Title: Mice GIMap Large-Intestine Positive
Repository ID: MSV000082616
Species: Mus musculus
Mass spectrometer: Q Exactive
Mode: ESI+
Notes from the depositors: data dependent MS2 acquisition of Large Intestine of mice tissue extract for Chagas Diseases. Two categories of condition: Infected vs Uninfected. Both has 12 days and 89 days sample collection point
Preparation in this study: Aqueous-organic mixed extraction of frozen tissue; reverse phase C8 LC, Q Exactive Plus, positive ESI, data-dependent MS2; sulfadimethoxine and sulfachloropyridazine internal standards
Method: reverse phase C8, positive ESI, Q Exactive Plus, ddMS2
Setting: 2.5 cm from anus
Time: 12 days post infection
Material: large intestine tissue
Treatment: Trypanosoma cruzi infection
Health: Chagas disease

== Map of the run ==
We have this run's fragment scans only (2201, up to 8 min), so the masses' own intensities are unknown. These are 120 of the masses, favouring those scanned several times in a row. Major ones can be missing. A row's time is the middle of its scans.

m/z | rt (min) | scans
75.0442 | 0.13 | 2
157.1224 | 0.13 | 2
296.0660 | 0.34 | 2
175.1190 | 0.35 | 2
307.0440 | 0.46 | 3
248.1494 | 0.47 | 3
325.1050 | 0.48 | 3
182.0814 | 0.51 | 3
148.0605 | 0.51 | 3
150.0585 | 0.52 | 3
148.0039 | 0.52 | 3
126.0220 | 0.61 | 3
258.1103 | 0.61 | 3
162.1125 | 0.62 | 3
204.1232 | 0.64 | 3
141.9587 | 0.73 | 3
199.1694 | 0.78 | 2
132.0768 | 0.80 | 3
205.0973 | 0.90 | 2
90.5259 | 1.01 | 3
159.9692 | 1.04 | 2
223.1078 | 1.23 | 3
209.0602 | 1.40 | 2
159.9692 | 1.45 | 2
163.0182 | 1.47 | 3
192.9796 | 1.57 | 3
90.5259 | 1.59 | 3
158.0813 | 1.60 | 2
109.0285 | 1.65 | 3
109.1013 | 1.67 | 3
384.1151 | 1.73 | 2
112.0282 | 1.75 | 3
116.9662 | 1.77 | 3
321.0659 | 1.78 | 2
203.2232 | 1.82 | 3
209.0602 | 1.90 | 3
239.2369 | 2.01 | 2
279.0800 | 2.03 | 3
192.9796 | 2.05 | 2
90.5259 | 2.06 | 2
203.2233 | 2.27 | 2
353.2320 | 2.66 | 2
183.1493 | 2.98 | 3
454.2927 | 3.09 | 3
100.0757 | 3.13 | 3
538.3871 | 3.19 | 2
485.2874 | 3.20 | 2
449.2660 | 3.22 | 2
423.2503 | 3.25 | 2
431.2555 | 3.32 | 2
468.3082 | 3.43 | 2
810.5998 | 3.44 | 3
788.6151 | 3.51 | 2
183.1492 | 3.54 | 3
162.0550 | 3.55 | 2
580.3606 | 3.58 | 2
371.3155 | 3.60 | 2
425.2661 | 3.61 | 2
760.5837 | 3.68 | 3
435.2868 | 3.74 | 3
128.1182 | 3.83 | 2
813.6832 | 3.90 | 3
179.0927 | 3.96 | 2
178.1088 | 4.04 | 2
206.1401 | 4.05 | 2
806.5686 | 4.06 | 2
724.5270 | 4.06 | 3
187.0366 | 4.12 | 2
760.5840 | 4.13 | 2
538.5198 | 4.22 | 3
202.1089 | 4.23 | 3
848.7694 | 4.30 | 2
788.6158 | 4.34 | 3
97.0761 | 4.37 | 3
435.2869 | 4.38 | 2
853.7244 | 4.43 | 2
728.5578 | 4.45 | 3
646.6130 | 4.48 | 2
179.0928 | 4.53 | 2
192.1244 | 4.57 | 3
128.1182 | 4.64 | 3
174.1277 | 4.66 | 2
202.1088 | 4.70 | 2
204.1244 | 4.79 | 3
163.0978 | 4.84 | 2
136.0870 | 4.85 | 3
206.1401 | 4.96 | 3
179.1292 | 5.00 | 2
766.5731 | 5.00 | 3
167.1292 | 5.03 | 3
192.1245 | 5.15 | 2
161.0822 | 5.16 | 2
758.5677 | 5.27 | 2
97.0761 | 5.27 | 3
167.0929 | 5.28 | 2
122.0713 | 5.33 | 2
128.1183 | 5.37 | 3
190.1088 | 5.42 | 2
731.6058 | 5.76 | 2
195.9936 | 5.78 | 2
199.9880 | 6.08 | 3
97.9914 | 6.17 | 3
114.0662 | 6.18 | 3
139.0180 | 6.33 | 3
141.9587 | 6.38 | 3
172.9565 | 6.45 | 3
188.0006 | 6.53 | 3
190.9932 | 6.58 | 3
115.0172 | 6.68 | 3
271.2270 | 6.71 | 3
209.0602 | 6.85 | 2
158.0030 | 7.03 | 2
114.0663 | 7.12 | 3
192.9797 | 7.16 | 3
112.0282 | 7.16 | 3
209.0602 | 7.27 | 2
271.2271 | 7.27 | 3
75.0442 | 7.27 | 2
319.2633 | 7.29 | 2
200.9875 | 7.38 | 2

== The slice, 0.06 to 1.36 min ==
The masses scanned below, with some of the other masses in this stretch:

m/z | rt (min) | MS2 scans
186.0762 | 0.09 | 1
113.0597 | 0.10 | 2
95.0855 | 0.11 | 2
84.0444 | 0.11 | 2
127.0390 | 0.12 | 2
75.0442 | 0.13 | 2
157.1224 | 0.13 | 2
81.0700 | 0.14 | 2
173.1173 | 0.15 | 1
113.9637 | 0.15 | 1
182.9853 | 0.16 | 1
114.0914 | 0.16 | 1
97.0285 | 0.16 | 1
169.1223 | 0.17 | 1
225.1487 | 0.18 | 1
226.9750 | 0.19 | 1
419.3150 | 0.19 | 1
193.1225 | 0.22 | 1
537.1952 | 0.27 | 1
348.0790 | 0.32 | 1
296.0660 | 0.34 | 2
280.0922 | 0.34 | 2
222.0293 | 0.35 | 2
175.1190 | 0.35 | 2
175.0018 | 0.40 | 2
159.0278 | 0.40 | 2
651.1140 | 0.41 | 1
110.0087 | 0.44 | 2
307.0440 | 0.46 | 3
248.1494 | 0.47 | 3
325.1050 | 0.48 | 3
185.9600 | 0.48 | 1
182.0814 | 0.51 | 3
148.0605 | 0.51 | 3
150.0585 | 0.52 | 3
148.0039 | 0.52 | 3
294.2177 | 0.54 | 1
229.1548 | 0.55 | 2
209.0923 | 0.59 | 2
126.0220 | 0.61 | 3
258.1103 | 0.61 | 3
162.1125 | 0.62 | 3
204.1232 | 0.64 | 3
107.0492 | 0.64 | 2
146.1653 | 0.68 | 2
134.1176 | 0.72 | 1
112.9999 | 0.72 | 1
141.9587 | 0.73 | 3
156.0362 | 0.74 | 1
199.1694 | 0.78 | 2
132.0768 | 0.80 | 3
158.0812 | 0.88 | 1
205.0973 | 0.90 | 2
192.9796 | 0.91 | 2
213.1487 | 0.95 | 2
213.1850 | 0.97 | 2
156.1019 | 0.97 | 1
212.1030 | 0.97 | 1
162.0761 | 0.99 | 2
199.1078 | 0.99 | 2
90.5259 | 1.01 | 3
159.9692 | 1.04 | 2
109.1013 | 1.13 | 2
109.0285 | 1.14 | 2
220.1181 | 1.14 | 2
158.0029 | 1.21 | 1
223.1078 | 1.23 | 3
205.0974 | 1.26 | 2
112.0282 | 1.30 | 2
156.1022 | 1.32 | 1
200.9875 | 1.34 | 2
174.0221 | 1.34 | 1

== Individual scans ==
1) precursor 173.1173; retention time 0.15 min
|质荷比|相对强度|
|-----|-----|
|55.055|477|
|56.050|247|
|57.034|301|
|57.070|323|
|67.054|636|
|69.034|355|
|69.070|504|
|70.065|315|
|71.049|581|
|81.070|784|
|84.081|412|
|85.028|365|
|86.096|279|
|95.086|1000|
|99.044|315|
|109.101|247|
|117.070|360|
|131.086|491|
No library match. No formula scored well. Losses from the precursor: CH2O2 + H2O to 109.101. Small ions: 109.101 C8H13+, 99.044 C5H7O2+, 95.086 C7H11+, 85.028 C4H5O2+, 81.070 C6H9+, 71.049 C4H7O+, 69.070 C5H9+, 69.034 C4H5O+, 67.054 C5H7+, 57.070 C4H9+, 57.034 C3H5O+, 55.055 C4H7+.

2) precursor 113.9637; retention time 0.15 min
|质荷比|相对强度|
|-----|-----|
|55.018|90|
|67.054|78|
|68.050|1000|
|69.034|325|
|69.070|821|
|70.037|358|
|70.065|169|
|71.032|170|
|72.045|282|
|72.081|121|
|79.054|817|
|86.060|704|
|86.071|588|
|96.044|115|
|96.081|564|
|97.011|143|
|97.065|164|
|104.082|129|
Probably not a sample metabolite as such: iron adduct ion, FeC2H4NO+. This scan alone may not settle the call.

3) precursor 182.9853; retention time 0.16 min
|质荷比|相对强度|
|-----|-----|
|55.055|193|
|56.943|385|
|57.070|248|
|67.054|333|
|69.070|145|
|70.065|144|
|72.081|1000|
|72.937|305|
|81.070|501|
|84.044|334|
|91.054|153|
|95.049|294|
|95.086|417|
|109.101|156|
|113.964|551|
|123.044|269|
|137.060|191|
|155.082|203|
Reads as inorganic or metal-containing ion. This scan alone may not settle the call.

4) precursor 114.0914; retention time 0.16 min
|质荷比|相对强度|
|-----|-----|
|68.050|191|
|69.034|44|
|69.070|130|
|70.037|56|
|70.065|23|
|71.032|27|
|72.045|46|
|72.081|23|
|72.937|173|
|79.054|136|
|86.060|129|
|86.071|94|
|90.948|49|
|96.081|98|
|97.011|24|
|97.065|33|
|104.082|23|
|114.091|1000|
Tentatively Caprolactam, OC1=NCCCCC1 (C6H11NO, [M+H]+).
Assigned peaks: 114.091 C6H12NO+ (precursor); 97.065 C6H9O+ (loss of NH3); 96.081 C6H10N+ (loss of H2O); 86.060 C4H8NO+ (loss of C2H4); 79.054 C6H7+ (loss of H2O + NH3); 72.081 C4H10N+ (loss of C2H2O); 72.045 C3H6NO+ (loss of C3H6); 70.065 C4H8N+ (loss of C2H4O); 69.070 C5H9+ (loss of CH3NO); 69.034 C4H5O+ (loss of C2H7N); 68.050 C4H6N+ (loss of C2H6O)
Candidates, with the chance of each: Caprolactam, OC1=NCCCCC1 as [M+H]+: 68%; Aminocaproic acid, NCCCCCC(=O)O as [M+H-H2O]+: 4%; something else: 28%

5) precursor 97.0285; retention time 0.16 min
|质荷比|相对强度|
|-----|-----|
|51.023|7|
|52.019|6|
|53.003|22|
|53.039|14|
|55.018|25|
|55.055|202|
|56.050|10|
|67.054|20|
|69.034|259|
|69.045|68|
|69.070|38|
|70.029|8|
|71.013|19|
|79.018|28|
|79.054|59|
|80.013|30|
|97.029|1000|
The ion is C5H5O2+. May be an in-source fragment.

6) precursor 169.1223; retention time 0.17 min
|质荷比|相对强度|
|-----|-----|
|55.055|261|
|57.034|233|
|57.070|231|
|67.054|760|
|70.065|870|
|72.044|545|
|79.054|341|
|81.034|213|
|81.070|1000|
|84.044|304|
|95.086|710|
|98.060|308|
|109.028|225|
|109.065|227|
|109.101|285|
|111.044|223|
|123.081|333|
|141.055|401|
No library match. No formula scored well. Losses from the precursor: C2H6O to 123.081, C2H4O2 to 109.101. Small ions: 123.081 C8H11O+, 111.044 C6H7O2+, 109.101 C8H13+, 109.065 C7H9O+, 98.060 C5H8NO+, 95.086 C7H11+, 81.070 C6H9+, 81.034 C5H5O+, 79.054 C6H7+, 67.054 C5H7+, 57.070 C4H9+, 57.034 C3H5O+, 55.055 C4H7+.

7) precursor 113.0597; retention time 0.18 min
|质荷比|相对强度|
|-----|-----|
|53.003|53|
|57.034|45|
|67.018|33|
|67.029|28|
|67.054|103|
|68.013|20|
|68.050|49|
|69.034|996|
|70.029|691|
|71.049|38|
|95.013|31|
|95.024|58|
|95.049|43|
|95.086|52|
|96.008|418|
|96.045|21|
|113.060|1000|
The ion is C6H9O2+.

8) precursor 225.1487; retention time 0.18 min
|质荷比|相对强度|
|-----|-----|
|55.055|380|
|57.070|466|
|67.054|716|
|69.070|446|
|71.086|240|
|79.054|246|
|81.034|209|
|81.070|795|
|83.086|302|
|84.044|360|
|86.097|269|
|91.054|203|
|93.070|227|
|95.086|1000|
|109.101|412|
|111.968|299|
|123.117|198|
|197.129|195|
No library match. No formula scored well. Small ions: 123.117 C9H15+, 109.101 C8H13+, 95.086 C7H11+, 93.070 C7H9+, 91.054 C7H7+, 86.097 C5H12N+, 83.086 C6H11+, 81.070 C6H9+, 81.034 C5H5O+, 79.054 C6H7+, 71.086 C5H11+, 69.070 C5H9+, 67.054 C5H7+, 57.070 C4H9+, 55.055 C4H7+. Often a marker: 91.054 (benzyl or tropylium), 86.097 (leucine or isoleucine immonium); isomers are possible.

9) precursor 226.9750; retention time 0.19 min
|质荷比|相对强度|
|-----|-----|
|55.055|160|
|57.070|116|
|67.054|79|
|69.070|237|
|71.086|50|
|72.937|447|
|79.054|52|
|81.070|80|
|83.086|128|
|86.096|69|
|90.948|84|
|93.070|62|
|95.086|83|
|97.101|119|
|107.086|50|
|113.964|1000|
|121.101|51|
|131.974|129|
Probably not a sample metabolite as such: iron adduct ion, FeC6H7N2O4+.

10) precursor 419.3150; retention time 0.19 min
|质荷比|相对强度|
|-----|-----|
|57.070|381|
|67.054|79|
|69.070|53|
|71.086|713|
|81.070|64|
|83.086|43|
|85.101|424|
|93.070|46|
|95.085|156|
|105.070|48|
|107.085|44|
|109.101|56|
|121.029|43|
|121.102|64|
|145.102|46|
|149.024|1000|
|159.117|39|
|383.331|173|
Ion C26H43O4+, likely [M+H]+ of C26H42O4; structure open. Likely class: Benzene and substituted derivatives.
Assigned peaks: 149.024 C8H5O3+; 145.102 C11H13+; 121.102 C9H13+; 121.029 C7H5O2+; 109.101 C8H13+; 107.085 C8H11+; 105.070 C8H9+; 95.085 C7H11+; 93.070 C7H9+; 85.101 C6H13+; 83.086 C6H11+; 81.070 C6H9+; 71.086 C5H11+; 69.070 C5H9+; 67.054 C5H7+; 57.070 C4H9+

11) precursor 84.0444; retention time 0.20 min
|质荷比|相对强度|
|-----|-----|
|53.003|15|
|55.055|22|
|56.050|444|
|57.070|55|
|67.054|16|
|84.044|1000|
Ion C4H6NO+, likely [M+H]+ of C4H5NO; structure open.
Assigned peaks: 84.044 C4H6NO+ (precursor); 56.050 C3H6N+ (loss of CO)

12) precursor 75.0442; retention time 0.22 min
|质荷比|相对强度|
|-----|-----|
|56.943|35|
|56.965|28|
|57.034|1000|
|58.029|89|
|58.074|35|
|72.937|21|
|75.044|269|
Ion C3H7O2+, likely [M+H]+ of C3H6O2; structure open.
Assigned peaks: 75.044 C3H7O2+ (precursor); 57.034 C3H5O+ (loss of H2O)
Candidates, with the chance of each: propionate, CCC(=O)O as [M+H]+: 21%; Reuterin, O=CCCO as [M+H]+: 13%; Hydroxyacetone, CC(=O)CO as [M+H]+: 11%; Glycerol, OCC(O)CO as [M+H-H2O]+: 5%; something else: 50%

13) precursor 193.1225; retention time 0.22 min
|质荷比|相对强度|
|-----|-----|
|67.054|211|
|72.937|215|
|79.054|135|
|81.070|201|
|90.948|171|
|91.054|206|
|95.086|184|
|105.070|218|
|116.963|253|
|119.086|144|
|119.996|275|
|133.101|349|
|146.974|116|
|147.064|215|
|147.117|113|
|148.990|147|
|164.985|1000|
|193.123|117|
The ion is C12H17O2+. Much of the strong signal is not assigned to this ion.

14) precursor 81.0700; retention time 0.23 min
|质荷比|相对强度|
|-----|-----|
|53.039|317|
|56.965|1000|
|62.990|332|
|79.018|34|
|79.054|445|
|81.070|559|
The ion is C6H9+. This scan alone may not settle the call.

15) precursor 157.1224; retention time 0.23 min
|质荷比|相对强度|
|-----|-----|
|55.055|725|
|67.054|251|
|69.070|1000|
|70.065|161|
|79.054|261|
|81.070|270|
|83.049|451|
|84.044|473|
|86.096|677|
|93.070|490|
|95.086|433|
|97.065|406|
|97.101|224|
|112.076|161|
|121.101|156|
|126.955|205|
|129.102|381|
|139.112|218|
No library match. No formula scored well. Losses from the precursor: H2O to 139.112, 2 H2O to 121.101, C2H4O2 to 97.101. Small ions: 139.112 C9H15O+, 129.102 C6H13N2O+, 112.076 C6H10NO+, 97.101 C7H13+, 97.065 C6H9O+, 95.086 C7H11+, 86.096 C5H12N+, 84.044 C4H6NO+, 83.049 C5H7O+, 81.070 C6H9+, 69.070 C5H9+, 67.054 C5H7+, 55.055 C4H7+. Often a marker: 86.096 (leucine or isoleucine immonium), 84.044 (glutamate or glutamine fragment); isomers are possible.

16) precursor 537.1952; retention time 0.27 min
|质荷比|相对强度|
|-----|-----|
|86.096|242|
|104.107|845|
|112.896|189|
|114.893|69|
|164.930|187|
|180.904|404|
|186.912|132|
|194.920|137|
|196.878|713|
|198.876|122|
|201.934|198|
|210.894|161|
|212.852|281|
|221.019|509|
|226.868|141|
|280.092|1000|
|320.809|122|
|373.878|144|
Glycero-3-phosphocholine, C[N+](C)(C)CCOP(=O)([O-])OCC(O)CO; C8H20NO6P, [2M+Na]+. No standard was run. Likely class: Glycerophospholipids. Another ion of the same compound would help confirm this.
Assigned peaks: 280.092 C8H20NNaO6P+; 201.934 C4N2O4P2+•; 104.107 C5H14NO+ choline; 86.096 C5H12N+

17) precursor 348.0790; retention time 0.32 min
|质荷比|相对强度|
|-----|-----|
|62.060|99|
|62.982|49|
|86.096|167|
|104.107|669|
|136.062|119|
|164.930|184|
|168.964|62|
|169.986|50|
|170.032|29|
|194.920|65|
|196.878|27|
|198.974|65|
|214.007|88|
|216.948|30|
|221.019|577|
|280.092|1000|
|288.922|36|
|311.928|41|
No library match. No formula scored well. Small ions: 136.062 C5H6N5+, 104.107 C5H14NO+, 86.096 C5H12N+, 62.060 C2H8NO+. Often a marker: 104.107 (choline), 86.096 (leucine or isoleucine immonium); isomers are possible.

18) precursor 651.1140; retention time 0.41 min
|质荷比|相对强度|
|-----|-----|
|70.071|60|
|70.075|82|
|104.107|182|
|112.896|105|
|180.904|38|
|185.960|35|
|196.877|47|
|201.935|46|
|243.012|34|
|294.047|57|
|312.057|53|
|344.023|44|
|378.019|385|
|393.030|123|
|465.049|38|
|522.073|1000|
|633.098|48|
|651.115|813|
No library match. No formula scored well. Losses from the precursor: C5H7NO3 to 522.073. Small ions: 104.107 C5H14NO+. Often a marker: 104.107 (choline); isomers are possible.

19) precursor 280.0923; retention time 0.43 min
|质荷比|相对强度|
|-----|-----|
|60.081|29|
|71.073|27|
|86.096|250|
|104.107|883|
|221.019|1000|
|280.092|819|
Comes out with scan 16, and the two masses fit one molecule, C8H20NO6P, as [2M+Na]+ there and [M+Na]+ here. [M+Na]+, C8H20NO6P, [N+](C)(C)(C)CCOP(=O)([O-])OCC(O)CO, Glycero-3-phosphocholine [level 2]. Belongs to Lipids and lipid-like molecules > Glycerophospholipids.
Assigned peaks: 280.092 C8H20NNaO6P+ (precursor); 221.019 C5H11NaO6P+ from *CCOP(=O)([O-])OCC(O)CO; 104.107 C5H14NO+ choline; 86.096 C5H12N+; 60.081 C3H10N+ protonated trimethylamine

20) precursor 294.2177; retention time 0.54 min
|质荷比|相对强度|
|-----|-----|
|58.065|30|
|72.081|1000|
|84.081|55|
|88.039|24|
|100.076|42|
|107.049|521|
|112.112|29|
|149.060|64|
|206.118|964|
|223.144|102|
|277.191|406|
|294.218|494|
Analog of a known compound (NCCCCNCCCNC(=O)C=Cc1ccccc1); mass difference +18.0106, +H2O. That gives C16H28N3O2+. The link is tentative.
Assigned peaks: 294.218 C16H28N3O2+ (precursor); 277.191 C16H25N2O2+ (loss of NH3); 223.144 C12H19N2O2+ (loss of C4H9N); 206.118 C12H16NO2+ (loss of C4H12N2); 149.060 C9H9O2+; 112.112 C7H14N+; 72.081 C4H10N+

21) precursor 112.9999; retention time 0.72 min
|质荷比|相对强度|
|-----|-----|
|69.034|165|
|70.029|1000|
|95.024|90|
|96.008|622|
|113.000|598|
Tentative composition C3H6KO2+. Another ion of the same compound would help confirm this.

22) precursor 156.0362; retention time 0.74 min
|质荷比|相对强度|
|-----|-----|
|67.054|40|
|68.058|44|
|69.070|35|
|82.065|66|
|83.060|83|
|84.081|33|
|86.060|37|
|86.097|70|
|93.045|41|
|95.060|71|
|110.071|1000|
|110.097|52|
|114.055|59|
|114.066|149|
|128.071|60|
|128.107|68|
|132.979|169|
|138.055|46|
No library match. No formula scored well. Small ions: 95.060 C5H7N2+, 83.060 C4H7N2+, 82.065 C5H8N+.

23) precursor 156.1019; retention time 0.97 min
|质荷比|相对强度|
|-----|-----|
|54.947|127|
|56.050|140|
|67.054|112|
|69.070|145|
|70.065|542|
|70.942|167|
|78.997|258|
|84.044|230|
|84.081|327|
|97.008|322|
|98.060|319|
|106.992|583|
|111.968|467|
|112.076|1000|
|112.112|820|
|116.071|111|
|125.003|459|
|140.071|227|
The ion is C8H14NO2+.
Assigned peaks: 140.071 C7H10NO2+ (loss of CH4); 116.071 C5H10NO2+ (loss of C3H4); 112.112 C7H14N+ (loss of CO2); 112.076 C6H10NO+ (loss of C2H4O); 98.060 C5H8NO+ (loss of C3H6O); 84.081 C5H10N+ (loss of C3H4O2); 84.044 C4H6NO+ (loss of C4H8O); 70.065 C4H8N+ (loss of C4H6O2); 69.070 C5H9+ (loss of C3H5NO2); 67.054 C5H7+ (loss of C3H7NO2); 56.050 C3H6N+
Candidates for C8H15NO3 [M+H-H2O]+, with the chance of each: CC(=O)CC(C)NC(C)C(=O)O: 6%; N-acetyl-l-leucine, CC(=O)NC(CC(C)C)C(=O)O: 5%; something else: 89%

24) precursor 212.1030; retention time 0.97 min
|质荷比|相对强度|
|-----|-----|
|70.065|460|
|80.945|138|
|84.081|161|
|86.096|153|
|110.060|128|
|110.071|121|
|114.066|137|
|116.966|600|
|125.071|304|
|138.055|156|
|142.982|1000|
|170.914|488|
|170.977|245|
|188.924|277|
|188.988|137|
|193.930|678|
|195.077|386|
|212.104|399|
Tentative composition C9H14N3O3+. This spectrum alone may not be enough to confirm it. Much of the strong signal is not assigned to this ion.

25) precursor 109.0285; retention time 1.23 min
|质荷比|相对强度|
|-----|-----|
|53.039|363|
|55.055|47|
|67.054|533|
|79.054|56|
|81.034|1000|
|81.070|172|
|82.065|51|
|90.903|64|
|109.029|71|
The ion is C6H5O2+.
Assigned peaks: 109.029 C6H5O2+ (precursor); 81.034 C5H5O+ (loss of CO); 53.039 C4H5+ (loss of C2O2)
Candidates, with the chance of each: 5-Hydroxymethyl-2-furancarboxaldehyde, O=Cc1ccc(CO)o1 as [M+H-H2O]+: 43%; 1,4-benzoquinone, O=C1C=CC(=O)C=C1 as [M+H]+: 4%; something else: 53%

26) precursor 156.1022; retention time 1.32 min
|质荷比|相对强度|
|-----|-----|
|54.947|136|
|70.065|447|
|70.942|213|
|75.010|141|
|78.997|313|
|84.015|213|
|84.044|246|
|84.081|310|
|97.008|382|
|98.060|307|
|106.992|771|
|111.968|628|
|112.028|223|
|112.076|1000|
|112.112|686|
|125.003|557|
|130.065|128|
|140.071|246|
The ion is C8H14NO2+.
Assigned peaks: 140.071 C7H10NO2+ (loss of CH4); 112.112 C7H14N+ (loss of CO2); 112.076 C6H10NO+ (loss of C2H4O); 98.060 C5H8NO+ (loss of C3H6O); 84.081 C5H10N+ (loss of C3H4O2); 84.044 C4H6NO+ (loss of C4H8O); 70.065 C4H8N+ (loss of C4H6O2)
Candidates for C8H15NO3 [M+H-H2O]+, with the chance of each: CC(=O)CC(C)NC(C)C(=O)O: 6%; N-acetyl-l-leucine, CC(=O)NC(CC(C)C)C(=O)O: 5%; something else: 89%

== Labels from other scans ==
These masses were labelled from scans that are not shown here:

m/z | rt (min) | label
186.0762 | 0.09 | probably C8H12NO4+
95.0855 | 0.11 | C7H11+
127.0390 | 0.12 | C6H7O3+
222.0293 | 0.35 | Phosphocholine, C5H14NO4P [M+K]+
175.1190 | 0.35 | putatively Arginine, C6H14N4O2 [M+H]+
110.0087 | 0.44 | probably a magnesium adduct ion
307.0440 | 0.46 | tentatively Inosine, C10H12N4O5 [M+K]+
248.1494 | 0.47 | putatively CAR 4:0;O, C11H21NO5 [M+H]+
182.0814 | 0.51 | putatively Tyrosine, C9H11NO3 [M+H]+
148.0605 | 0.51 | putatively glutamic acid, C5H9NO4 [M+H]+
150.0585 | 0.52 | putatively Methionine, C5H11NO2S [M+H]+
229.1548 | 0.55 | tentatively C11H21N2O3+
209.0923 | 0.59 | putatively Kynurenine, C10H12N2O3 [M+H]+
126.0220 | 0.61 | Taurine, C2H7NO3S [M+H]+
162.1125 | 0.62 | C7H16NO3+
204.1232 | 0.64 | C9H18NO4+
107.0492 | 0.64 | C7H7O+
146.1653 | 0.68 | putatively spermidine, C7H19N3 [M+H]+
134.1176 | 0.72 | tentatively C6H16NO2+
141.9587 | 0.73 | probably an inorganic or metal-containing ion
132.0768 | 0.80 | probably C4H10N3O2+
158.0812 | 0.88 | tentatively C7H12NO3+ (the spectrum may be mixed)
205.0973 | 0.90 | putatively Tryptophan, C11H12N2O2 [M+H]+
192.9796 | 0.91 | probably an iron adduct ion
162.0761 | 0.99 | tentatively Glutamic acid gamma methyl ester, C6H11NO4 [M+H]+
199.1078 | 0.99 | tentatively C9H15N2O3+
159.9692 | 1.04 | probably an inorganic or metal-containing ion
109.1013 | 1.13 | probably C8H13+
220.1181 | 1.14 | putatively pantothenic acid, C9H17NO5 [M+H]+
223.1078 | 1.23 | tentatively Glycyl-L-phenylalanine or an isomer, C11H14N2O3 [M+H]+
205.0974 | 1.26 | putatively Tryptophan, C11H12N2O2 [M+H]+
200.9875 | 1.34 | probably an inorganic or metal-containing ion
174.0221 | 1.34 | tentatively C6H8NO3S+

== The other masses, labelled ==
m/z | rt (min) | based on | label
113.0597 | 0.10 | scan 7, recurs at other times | probably C6H9O2+ (perhaps background, or a peak's tail)
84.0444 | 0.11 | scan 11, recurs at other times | probably C4H5NO [M+H]+ (perhaps background, or a peak's tail)
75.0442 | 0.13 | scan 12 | probably C3H6O2 [M+H]+
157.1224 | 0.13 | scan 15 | unassigned
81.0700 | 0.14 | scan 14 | probably C6H9+
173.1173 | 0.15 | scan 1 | unassigned
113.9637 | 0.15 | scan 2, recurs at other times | probably an iron adduct ion (perhaps background, or a peak's tail)
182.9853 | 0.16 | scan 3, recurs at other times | probably an inorganic or metal-containing ion (perhaps background, or a peak's tail)
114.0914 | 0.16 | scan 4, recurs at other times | tentatively Caprolactam, C6H11NO [M+H]+, usually a lab contaminant (perhaps background, or a peak's tail)
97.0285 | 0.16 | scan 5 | probably C5H5O2+
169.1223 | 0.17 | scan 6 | unassigned
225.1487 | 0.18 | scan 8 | unassigned
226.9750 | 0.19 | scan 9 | probably an iron adduct ion
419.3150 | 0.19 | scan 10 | probably C26H42O4 [M+H]+
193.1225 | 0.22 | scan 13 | probably C12H17O2+ (the spectrum may be mixed)
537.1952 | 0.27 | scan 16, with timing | probably [2M+Na]+ of the molecule that gives 280.0922 (putatively Glycero-3-phosphocholine)
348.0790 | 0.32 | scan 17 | unassigned
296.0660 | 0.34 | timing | probably [M+K]+ of the molecule that gives 280.0922 (putatively Glycero-3-phosphocholine)
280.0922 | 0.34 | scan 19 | putatively Glycero-3-phosphocholine, C8H20NO6P [M+Na]+
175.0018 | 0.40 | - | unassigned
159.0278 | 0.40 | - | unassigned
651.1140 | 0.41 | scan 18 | unassigned
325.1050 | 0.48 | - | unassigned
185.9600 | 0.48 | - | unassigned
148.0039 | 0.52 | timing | probably [M+Na]+ of the molecule that gives 126.0220 (Taurine)
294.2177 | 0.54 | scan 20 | C16H28N3O2+
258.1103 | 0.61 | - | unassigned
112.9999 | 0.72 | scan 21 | tentatively C3H6KO2+
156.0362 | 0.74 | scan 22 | unassigned
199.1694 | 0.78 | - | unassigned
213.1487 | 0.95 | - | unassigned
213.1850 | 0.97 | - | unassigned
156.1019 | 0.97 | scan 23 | C8H14NO2+
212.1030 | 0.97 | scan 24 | tentatively C9H14N3O3+ (the spectrum may be mixed)
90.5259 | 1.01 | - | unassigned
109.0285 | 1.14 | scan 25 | C6H5O2+
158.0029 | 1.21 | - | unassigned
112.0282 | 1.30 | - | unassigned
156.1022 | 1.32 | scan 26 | C8H14NO2+

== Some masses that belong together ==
- At 0.34 min, 3 masses probably come from one molecule, putatively Glycero-3-phosphocholine (C8H20NO6P): 280.0922 [M+Na]+, 296.0660 [M+K]+ and 537.1952 [2M+Na]+.
- At 0.61 min, 2 masses probably come from one molecule, Taurine (C2H7NO3S): 126.0220 [M+H]+ and 148.0039 [M+Na]+.